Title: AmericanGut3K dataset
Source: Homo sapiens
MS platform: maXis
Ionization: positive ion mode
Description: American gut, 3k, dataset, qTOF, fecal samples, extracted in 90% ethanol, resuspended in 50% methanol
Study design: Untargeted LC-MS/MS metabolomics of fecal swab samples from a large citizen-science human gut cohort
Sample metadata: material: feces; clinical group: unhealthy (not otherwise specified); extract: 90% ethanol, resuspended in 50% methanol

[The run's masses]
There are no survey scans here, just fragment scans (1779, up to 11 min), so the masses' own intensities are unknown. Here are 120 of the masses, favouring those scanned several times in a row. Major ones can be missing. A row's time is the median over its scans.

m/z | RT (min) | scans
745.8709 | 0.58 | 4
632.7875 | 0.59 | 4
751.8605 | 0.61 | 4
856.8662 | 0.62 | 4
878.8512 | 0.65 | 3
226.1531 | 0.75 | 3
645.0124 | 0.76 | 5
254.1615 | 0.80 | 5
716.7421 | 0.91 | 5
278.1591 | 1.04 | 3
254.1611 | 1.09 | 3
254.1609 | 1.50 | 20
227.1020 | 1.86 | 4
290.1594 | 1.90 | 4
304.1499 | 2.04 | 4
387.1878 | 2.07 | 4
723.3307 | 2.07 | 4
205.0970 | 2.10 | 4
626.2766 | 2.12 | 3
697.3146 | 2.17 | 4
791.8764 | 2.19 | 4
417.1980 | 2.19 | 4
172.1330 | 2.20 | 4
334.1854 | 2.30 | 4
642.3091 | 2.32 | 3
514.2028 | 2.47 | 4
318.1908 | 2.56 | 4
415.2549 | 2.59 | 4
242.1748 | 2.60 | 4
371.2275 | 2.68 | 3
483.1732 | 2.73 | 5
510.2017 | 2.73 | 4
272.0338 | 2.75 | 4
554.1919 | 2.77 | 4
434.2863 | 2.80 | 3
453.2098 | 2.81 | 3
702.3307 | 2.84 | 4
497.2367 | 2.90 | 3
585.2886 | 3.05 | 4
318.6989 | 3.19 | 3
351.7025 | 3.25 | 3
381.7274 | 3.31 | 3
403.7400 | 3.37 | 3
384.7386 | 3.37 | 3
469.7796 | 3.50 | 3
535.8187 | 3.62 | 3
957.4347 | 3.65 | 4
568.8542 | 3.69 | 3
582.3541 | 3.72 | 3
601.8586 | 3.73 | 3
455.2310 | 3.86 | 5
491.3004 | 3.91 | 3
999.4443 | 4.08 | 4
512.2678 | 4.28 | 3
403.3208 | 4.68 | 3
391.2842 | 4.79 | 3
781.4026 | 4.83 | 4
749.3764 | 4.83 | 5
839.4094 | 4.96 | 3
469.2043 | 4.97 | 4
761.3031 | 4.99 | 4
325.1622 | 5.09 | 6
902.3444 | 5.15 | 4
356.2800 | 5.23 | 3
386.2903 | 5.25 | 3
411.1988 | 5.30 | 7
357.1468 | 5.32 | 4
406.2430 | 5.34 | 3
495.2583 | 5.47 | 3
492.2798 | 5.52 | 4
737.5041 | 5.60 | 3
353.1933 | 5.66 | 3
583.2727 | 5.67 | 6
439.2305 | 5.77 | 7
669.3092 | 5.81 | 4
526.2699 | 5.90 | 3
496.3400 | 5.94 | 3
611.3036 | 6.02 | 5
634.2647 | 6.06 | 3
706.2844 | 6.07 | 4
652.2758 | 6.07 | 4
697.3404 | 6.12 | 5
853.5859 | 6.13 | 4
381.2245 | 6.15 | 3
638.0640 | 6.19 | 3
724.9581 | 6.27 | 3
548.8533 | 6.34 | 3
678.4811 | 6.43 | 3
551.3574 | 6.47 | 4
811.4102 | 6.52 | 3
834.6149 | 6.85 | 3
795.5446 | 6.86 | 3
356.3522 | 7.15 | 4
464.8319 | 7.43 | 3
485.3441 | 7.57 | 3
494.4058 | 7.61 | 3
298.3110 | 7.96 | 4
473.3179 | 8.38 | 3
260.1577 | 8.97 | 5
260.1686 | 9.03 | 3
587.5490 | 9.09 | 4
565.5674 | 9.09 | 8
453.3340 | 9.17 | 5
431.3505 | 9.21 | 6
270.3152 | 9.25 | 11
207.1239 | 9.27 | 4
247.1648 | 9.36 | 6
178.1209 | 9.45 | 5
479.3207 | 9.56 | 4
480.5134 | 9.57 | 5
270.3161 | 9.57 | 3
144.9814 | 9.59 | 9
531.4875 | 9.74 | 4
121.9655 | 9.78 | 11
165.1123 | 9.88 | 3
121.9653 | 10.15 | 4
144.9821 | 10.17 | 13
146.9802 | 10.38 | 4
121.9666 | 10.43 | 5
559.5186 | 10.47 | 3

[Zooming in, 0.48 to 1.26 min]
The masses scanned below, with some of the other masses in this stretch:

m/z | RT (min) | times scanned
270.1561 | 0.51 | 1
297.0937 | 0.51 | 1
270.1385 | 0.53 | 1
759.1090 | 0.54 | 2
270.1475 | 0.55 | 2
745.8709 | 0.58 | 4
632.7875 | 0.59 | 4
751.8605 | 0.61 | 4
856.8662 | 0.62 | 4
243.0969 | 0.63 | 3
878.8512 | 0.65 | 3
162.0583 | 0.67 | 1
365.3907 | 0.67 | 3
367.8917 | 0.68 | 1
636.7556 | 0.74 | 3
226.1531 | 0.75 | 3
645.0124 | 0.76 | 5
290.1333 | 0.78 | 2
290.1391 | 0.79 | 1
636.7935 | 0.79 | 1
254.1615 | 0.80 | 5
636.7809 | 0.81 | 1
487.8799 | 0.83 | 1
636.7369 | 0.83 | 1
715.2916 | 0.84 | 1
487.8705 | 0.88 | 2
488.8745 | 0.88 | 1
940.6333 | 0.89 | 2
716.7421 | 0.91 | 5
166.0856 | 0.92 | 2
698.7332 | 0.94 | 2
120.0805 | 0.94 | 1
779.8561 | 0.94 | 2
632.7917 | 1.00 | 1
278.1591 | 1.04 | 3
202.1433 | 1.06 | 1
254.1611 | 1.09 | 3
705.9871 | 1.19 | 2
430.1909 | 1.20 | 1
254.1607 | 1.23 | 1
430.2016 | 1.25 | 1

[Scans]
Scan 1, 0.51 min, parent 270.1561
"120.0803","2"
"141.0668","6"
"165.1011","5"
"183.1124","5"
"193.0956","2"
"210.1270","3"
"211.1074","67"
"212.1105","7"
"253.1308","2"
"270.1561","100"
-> Likely formula C11H19N5O3 ([M+H]+, ion C11H20N5O3+). Confidence 0.96. Likely class: Carboxylic acids and derivatives.
Assigned peaks:
m/z 270.1561 precursor
m/z 211.1074 C10H15N2O3+ (loss of CH5N3)
m/z 183.1124 C9H15N2O2+ (loss of C2H5N3O)
m/z 165.1011 C9H13N2O+
Candidates for C11H19N5O3 [M+H]+, with the chance of each:
N=C(N)NCCCC1NC(=O)C2CC(O)CN2C1=O (in silico), p=15%
NC(N)=NCCCC1NC2CCC(C(=O)O)N2C1=O (in silico), p=3%
other, p=82%

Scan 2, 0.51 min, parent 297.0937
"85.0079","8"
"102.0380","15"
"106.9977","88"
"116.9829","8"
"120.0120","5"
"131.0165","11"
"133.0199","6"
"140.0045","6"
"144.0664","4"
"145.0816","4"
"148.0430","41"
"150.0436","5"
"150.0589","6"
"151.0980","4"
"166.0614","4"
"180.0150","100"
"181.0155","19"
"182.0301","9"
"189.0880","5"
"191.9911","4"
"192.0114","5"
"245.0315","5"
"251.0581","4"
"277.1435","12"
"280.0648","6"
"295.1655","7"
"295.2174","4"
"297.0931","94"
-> Tentative: Penicillamine disulfide (C10H20N2O4S2, [M+H]+), CC(C)(SSC(C)(C)C(N)C(=O)O)C(N)C(=O)O, or a close isomer. Compound class: Organic acids and derivatives / Carboxylic acids and derivatives.
Assigned peaks:
m/z 297.0931 precursor
m/z 280.0648 C10H18NO4S2+ (loss of NH3)
m/z 182.0301 C5H12NO2S2+
m/z 180.0150 C5H10NO2S2+
m/z 150.0589 C5H12NO2S+
m/z 148.0430 C5H10NO2S+
m/z 131.0165 C5H7O2S+
m/z 106.9977 C3H7S2+

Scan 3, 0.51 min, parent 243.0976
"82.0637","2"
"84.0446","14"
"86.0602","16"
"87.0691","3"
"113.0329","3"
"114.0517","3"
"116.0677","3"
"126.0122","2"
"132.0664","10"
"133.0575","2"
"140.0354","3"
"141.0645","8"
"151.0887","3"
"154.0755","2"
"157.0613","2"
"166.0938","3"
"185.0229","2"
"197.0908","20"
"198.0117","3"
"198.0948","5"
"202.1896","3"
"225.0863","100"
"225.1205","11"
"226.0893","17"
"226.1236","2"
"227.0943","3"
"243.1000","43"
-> Best ion formula, uncertain: C10H15N2O5+. A better scan would help confirm this. Confidence 0.82.
Assigned peaks:
m/z 225.0863 C10H13N2O4+ (loss of H2O)
m/z 197.0908 C9H13N2O3+ (loss of CH2O2)
m/z 141.0645 C6H9N2O2+
m/z 86.0602 C4H8NO+
m/z 84.0446 C4H6NO+
Candidates for C10H14N2O5 [M+H]+, with the chance of each:
Thymidine, Cc1cn(C2CC(O)C(CO)O2)c(=O)[nH]c1=O, p=18%
other, p=82%

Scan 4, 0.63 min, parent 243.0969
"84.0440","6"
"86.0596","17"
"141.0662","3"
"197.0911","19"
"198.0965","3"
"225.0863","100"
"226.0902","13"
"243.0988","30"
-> Composition C10H15N2O5+; not identified further. Confidence 0.97. Likely class: Carboxylic acids and derivatives.
Assigned peaks:
m/z 243.0988 precursor
m/z 225.0863 C10H13N2O4+ (loss of H2O)
m/z 197.0911 C9H13N2O3+ (loss of CH2O2)
m/z 86.0596 C4H8NO+
m/z 84.0440 C4H6NO+

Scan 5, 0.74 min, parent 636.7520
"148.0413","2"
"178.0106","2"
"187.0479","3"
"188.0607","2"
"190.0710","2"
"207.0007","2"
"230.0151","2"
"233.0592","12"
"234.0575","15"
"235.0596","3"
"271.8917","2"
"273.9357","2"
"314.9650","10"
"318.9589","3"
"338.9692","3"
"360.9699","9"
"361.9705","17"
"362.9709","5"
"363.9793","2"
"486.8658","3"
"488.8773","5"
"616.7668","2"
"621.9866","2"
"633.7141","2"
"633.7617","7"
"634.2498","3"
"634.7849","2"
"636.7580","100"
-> Reads as inorganic or metal-containing ion. Confidence 0.80.

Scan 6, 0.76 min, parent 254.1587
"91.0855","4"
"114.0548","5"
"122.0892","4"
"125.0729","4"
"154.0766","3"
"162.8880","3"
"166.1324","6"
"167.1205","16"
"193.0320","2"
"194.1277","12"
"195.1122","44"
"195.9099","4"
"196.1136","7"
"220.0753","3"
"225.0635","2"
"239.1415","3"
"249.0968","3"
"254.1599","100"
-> Small ions: 91.0855 C3H11N2O+.

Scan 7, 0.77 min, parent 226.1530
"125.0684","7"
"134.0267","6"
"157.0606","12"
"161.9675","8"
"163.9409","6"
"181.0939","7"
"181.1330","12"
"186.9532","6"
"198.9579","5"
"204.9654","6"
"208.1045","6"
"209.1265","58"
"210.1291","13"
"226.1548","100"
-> Mass differences fit NH3 to 209.1265, C2H7N to 181.0939.

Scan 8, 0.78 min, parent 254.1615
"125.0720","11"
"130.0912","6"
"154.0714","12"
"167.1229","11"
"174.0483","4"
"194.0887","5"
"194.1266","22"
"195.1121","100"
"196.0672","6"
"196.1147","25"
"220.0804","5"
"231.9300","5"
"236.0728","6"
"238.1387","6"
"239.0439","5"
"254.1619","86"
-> Best ion formula, uncertain: C11H20N5O2+. A better scan would help confirm this. Confidence 0.71.
Assigned peaks:
m/z 254.1619 precursor
m/z 195.1121 C10H15N2O2+ (loss of CH5N3)
m/z 154.0714 C5H8N5O+
Candidates for C11H19N5O2 [M+H]+, with the chance of each:
Verpacamide A, NC(N)=NCCCC1NC(=O)C2CCCN2C1=O, p=29%
other, p=71%

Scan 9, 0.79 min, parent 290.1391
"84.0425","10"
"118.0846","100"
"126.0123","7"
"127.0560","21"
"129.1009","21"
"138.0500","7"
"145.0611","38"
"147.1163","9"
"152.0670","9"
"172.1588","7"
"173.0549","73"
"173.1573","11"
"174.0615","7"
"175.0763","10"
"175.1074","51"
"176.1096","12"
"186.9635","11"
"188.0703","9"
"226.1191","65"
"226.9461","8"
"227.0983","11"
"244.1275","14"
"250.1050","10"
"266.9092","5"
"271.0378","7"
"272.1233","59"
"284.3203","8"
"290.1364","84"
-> Best ion formula, uncertain: C16H20NO4+. Much of the strong signal is not assigned to this ion.

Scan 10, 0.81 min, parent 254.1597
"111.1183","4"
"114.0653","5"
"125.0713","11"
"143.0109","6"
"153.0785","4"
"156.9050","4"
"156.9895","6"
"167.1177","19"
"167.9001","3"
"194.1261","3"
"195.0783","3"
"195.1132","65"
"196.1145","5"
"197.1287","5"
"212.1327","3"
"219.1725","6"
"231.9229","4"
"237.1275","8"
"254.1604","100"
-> [M+H]+ of C11H19N5O2; a weak lead is Verpacamide A, NC(N)=NCCCC1NC(=O)C2CCCN2C1=O or something close to it. Confidence 0.55. Likely class: Carboxylic acids and derivatives. A better scan would help confirm this.
Assigned peaks:
m/z 254.1604 precursor
m/z 197.1287 C10H17N2O2+ (loss of CH3N3)
m/z 195.1132 C10H15N2O2+ (loss of CH5N3)
m/z 167.1177 C9H15N2O+ (loss of C2H5N3O)
m/z 125.0713 C6H9N2O+
m/z 114.0653 C4H8N3O+

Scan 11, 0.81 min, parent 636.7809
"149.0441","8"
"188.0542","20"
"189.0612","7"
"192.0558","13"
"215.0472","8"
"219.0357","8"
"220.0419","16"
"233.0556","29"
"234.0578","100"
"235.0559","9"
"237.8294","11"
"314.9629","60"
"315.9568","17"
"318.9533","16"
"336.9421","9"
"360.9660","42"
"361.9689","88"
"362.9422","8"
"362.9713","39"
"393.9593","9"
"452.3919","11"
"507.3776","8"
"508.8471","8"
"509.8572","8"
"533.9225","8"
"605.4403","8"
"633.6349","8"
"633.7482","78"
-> Reads as inorganic or metal-containing ion. Confidence 0.80.

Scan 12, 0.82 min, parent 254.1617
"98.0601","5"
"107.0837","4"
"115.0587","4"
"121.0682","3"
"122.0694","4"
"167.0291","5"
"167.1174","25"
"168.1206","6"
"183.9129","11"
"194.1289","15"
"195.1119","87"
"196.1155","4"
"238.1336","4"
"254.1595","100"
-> [M+H]+ of C11H19N5O2; a weak lead is Verpacamide A, NC(N)=NCCCC1NC(=O)C2CCCN2C1=O or something close to it. Confidence 0.57. Likely class: Carboxylic acids and derivatives.
Assigned peaks:
m/z 254.1595 precursor
m/z 195.1119 C10H15N2O2+ (loss of CH5N3)
m/z 194.1289 C10H16N3O+ (loss of CH4N2O)
m/z 167.1174 C9H15N2O+ (loss of C2H5N3O)
m/z 98.0601 C5H8NO+

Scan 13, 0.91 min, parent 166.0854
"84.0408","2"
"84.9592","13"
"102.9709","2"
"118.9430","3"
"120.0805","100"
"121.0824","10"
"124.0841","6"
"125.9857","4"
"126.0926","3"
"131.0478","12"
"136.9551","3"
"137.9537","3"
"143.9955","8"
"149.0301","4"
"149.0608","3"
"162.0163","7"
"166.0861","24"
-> Likely Phenylalanine, NC(Cc1ccccc1)C(=O)O (C9H11NO2, [M+H]+). Confidence 0.85. Likely class: Carboxylic acids and derivatives. A better scan would help confirm this.
Assigned peaks:
m/z 166.0861 precursor
m/z 131.0478 C9H7O+ (loss of H2O + NH3)
m/z 120.0805 C8H10N+ phenylalanine immonium
Candidates for C9H11NO2 [M+H]+, with the chance of each:
Phenylalanine, NC(Cc1ccccc1)C(=O)O, p=85%
other, p=15%

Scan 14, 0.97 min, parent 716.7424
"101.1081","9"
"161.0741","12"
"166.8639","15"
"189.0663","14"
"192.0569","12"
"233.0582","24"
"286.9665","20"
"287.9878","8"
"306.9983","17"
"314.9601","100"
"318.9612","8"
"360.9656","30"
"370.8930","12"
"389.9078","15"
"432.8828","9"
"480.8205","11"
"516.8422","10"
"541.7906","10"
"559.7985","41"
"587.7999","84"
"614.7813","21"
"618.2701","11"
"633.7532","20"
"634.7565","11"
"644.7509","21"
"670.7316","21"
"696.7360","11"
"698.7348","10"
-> Mass differences fit HF to 696.7360. Small ions: 101.1081 C5H13N2+.

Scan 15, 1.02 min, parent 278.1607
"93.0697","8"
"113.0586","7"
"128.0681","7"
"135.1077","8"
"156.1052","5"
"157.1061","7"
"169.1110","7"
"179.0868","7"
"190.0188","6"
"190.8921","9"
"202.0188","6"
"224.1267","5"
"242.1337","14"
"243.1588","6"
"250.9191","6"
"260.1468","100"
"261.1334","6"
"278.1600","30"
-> Best ion formula, uncertain: C12H24NO6+. A better scan would help confirm this.

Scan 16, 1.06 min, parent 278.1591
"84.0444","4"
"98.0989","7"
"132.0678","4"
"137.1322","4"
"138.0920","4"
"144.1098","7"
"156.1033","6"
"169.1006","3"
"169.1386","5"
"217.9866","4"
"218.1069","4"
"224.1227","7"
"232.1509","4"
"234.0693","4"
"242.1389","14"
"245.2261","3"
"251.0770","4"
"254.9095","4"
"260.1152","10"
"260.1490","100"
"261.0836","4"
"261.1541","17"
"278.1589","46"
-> Likely formula C12H23NO6 ([M+H]+, ion C12H24NO6+). A better scan would help confirm this. Confidence 0.91.
Assigned peaks:
m/z 278.1589 precursor
m/z 260.1490 C12H22NO5+ (loss of H2O)
m/z 242.1389 C12H20NO4+ (loss of 2 H2O)

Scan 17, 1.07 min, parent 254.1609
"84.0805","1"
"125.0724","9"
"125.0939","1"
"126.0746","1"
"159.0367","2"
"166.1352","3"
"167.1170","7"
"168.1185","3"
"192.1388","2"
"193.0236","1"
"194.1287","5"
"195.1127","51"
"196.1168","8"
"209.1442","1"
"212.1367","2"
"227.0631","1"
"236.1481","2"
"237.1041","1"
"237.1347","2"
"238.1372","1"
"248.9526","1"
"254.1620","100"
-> [M+H]+ of C11H19N5O2; a weak lead is Verpacamide A, NC(N)=NCCCC1NC(=O)C2CCCN2C1=O or something close to it. Confidence 0.54. Likely class: Carboxylic acids and derivatives. A better scan would help confirm this.
Assigned peaks:
m/z 254.1620 precursor
m/z 195.1127 C10H15N2O2+ (loss of CH5N3)
m/z 194.1287 C10H16N3O+ (loss of CH4N2O)
m/z 167.1170 C9H15N2O+ (loss of C2H5N3O)

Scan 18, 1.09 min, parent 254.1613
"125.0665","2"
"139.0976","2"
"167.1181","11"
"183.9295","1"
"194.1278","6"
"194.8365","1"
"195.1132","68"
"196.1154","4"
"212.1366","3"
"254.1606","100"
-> [M+H]+ of C11H19N5O2; a weak lead is Verpacamide A, NC(N)=NCCCC1NC(=O)C2CCCN2C1=O or something close to it. Confidence 0.58. Likely class: Carboxylic acids and derivatives.
Assigned peaks:
m/z 254.1606 precursor
m/z 195.1132 C10H15N2O2+ (loss of CH5N3)
m/z 194.1278 C10H16N3O+ (loss of CH4N2O)
m/z 167.1181 C9H15N2O+ (loss of C2H5N3O)

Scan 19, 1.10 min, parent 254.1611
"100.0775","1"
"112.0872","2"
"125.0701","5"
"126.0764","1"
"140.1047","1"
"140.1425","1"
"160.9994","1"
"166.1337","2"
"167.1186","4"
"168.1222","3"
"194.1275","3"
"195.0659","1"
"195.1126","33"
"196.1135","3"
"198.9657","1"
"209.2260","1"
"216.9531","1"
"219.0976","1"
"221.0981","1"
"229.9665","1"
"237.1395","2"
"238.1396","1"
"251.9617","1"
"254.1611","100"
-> [M+H]+ of C11H19N5O2; a weak lead is Verpacamide A, NC(N)=NCCCC1NC(=O)C2CCCN2C1=O or something close to it. Confidence 0.57. Likely class: Carboxylic acids and derivatives.
Assigned peaks:
m/z 254.1611 precursor
m/z 195.1126 C10H15N2O2+ (loss of CH5N3)
m/z 194.1275 C10H16N3O+ (loss of CH4N2O)
m/z 166.1337 C9H16N3+ (loss of C2H4N2O2)
m/z 125.0701 C6H9N2O+
m/z 112.0872 C5H10N3+

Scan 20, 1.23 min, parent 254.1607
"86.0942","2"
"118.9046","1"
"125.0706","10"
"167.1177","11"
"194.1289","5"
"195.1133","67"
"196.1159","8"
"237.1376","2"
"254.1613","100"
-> [M+H]+ of C11H19N5O2; a weak lead is Verpacamide A, NC(N)=NCCCC1NC(=O)C2CCCN2C1=O or something close to it. Confidence 0.58. Likely class: Carboxylic acids and derivatives.
Assigned peaks:
m/z 254.1613 precursor
m/z 195.1133 C10H15N2O2+ (loss of CH5N3)
m/z 194.1289 C10H16N3O+ (loss of CH4N2O)
m/z 167.1177 C9H15N2O+ (loss of C2H5N3O)
m/z 125.0706 C6H9N2O+

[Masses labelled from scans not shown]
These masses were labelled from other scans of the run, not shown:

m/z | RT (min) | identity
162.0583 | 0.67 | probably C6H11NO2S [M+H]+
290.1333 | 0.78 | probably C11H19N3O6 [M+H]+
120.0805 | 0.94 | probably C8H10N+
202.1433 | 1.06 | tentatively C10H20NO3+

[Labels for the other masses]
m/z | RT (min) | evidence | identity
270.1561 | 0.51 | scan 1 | probably C11H19N5O3 [M+H]+
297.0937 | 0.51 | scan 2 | tentatively Penicillamine disulfide or an isomer, C10H20N2O4S2 [M+H]+
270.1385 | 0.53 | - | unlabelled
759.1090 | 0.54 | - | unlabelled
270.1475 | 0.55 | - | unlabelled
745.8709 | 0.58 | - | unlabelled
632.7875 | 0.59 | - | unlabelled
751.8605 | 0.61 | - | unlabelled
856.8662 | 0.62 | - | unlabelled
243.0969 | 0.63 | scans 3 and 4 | tentatively C10H15N2O5+
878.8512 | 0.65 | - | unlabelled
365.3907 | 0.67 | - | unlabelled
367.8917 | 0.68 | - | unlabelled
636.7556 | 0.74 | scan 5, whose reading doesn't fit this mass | unlabelled
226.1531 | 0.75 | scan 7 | unlabelled
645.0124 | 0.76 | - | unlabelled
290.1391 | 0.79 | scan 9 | tentatively C16H20NO4+ (the spectrum may be mixed)
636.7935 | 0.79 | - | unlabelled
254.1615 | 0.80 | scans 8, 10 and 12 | tentatively Verpacamide A or an isomer, C11H19N5O2 [M+H]+
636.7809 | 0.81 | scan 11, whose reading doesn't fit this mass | unlabelled
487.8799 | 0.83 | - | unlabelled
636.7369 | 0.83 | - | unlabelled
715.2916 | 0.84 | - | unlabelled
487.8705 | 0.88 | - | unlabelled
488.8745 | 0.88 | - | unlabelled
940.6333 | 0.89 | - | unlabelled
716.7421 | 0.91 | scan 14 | unlabelled
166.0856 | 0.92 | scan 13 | likely Phenylalanine, C9H11NO2 [M+H]+
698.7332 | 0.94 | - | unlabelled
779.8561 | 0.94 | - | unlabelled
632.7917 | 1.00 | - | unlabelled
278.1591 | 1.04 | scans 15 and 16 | probably C12H23NO6 [M+H]+
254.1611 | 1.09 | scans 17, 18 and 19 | tentatively Verpacamide A or an isomer, C11H19N5O2 [M+H]+
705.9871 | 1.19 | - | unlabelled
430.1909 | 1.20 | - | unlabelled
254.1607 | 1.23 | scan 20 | tentatively Verpacamide A or an isomer, C11H19N5O2 [M+H]+
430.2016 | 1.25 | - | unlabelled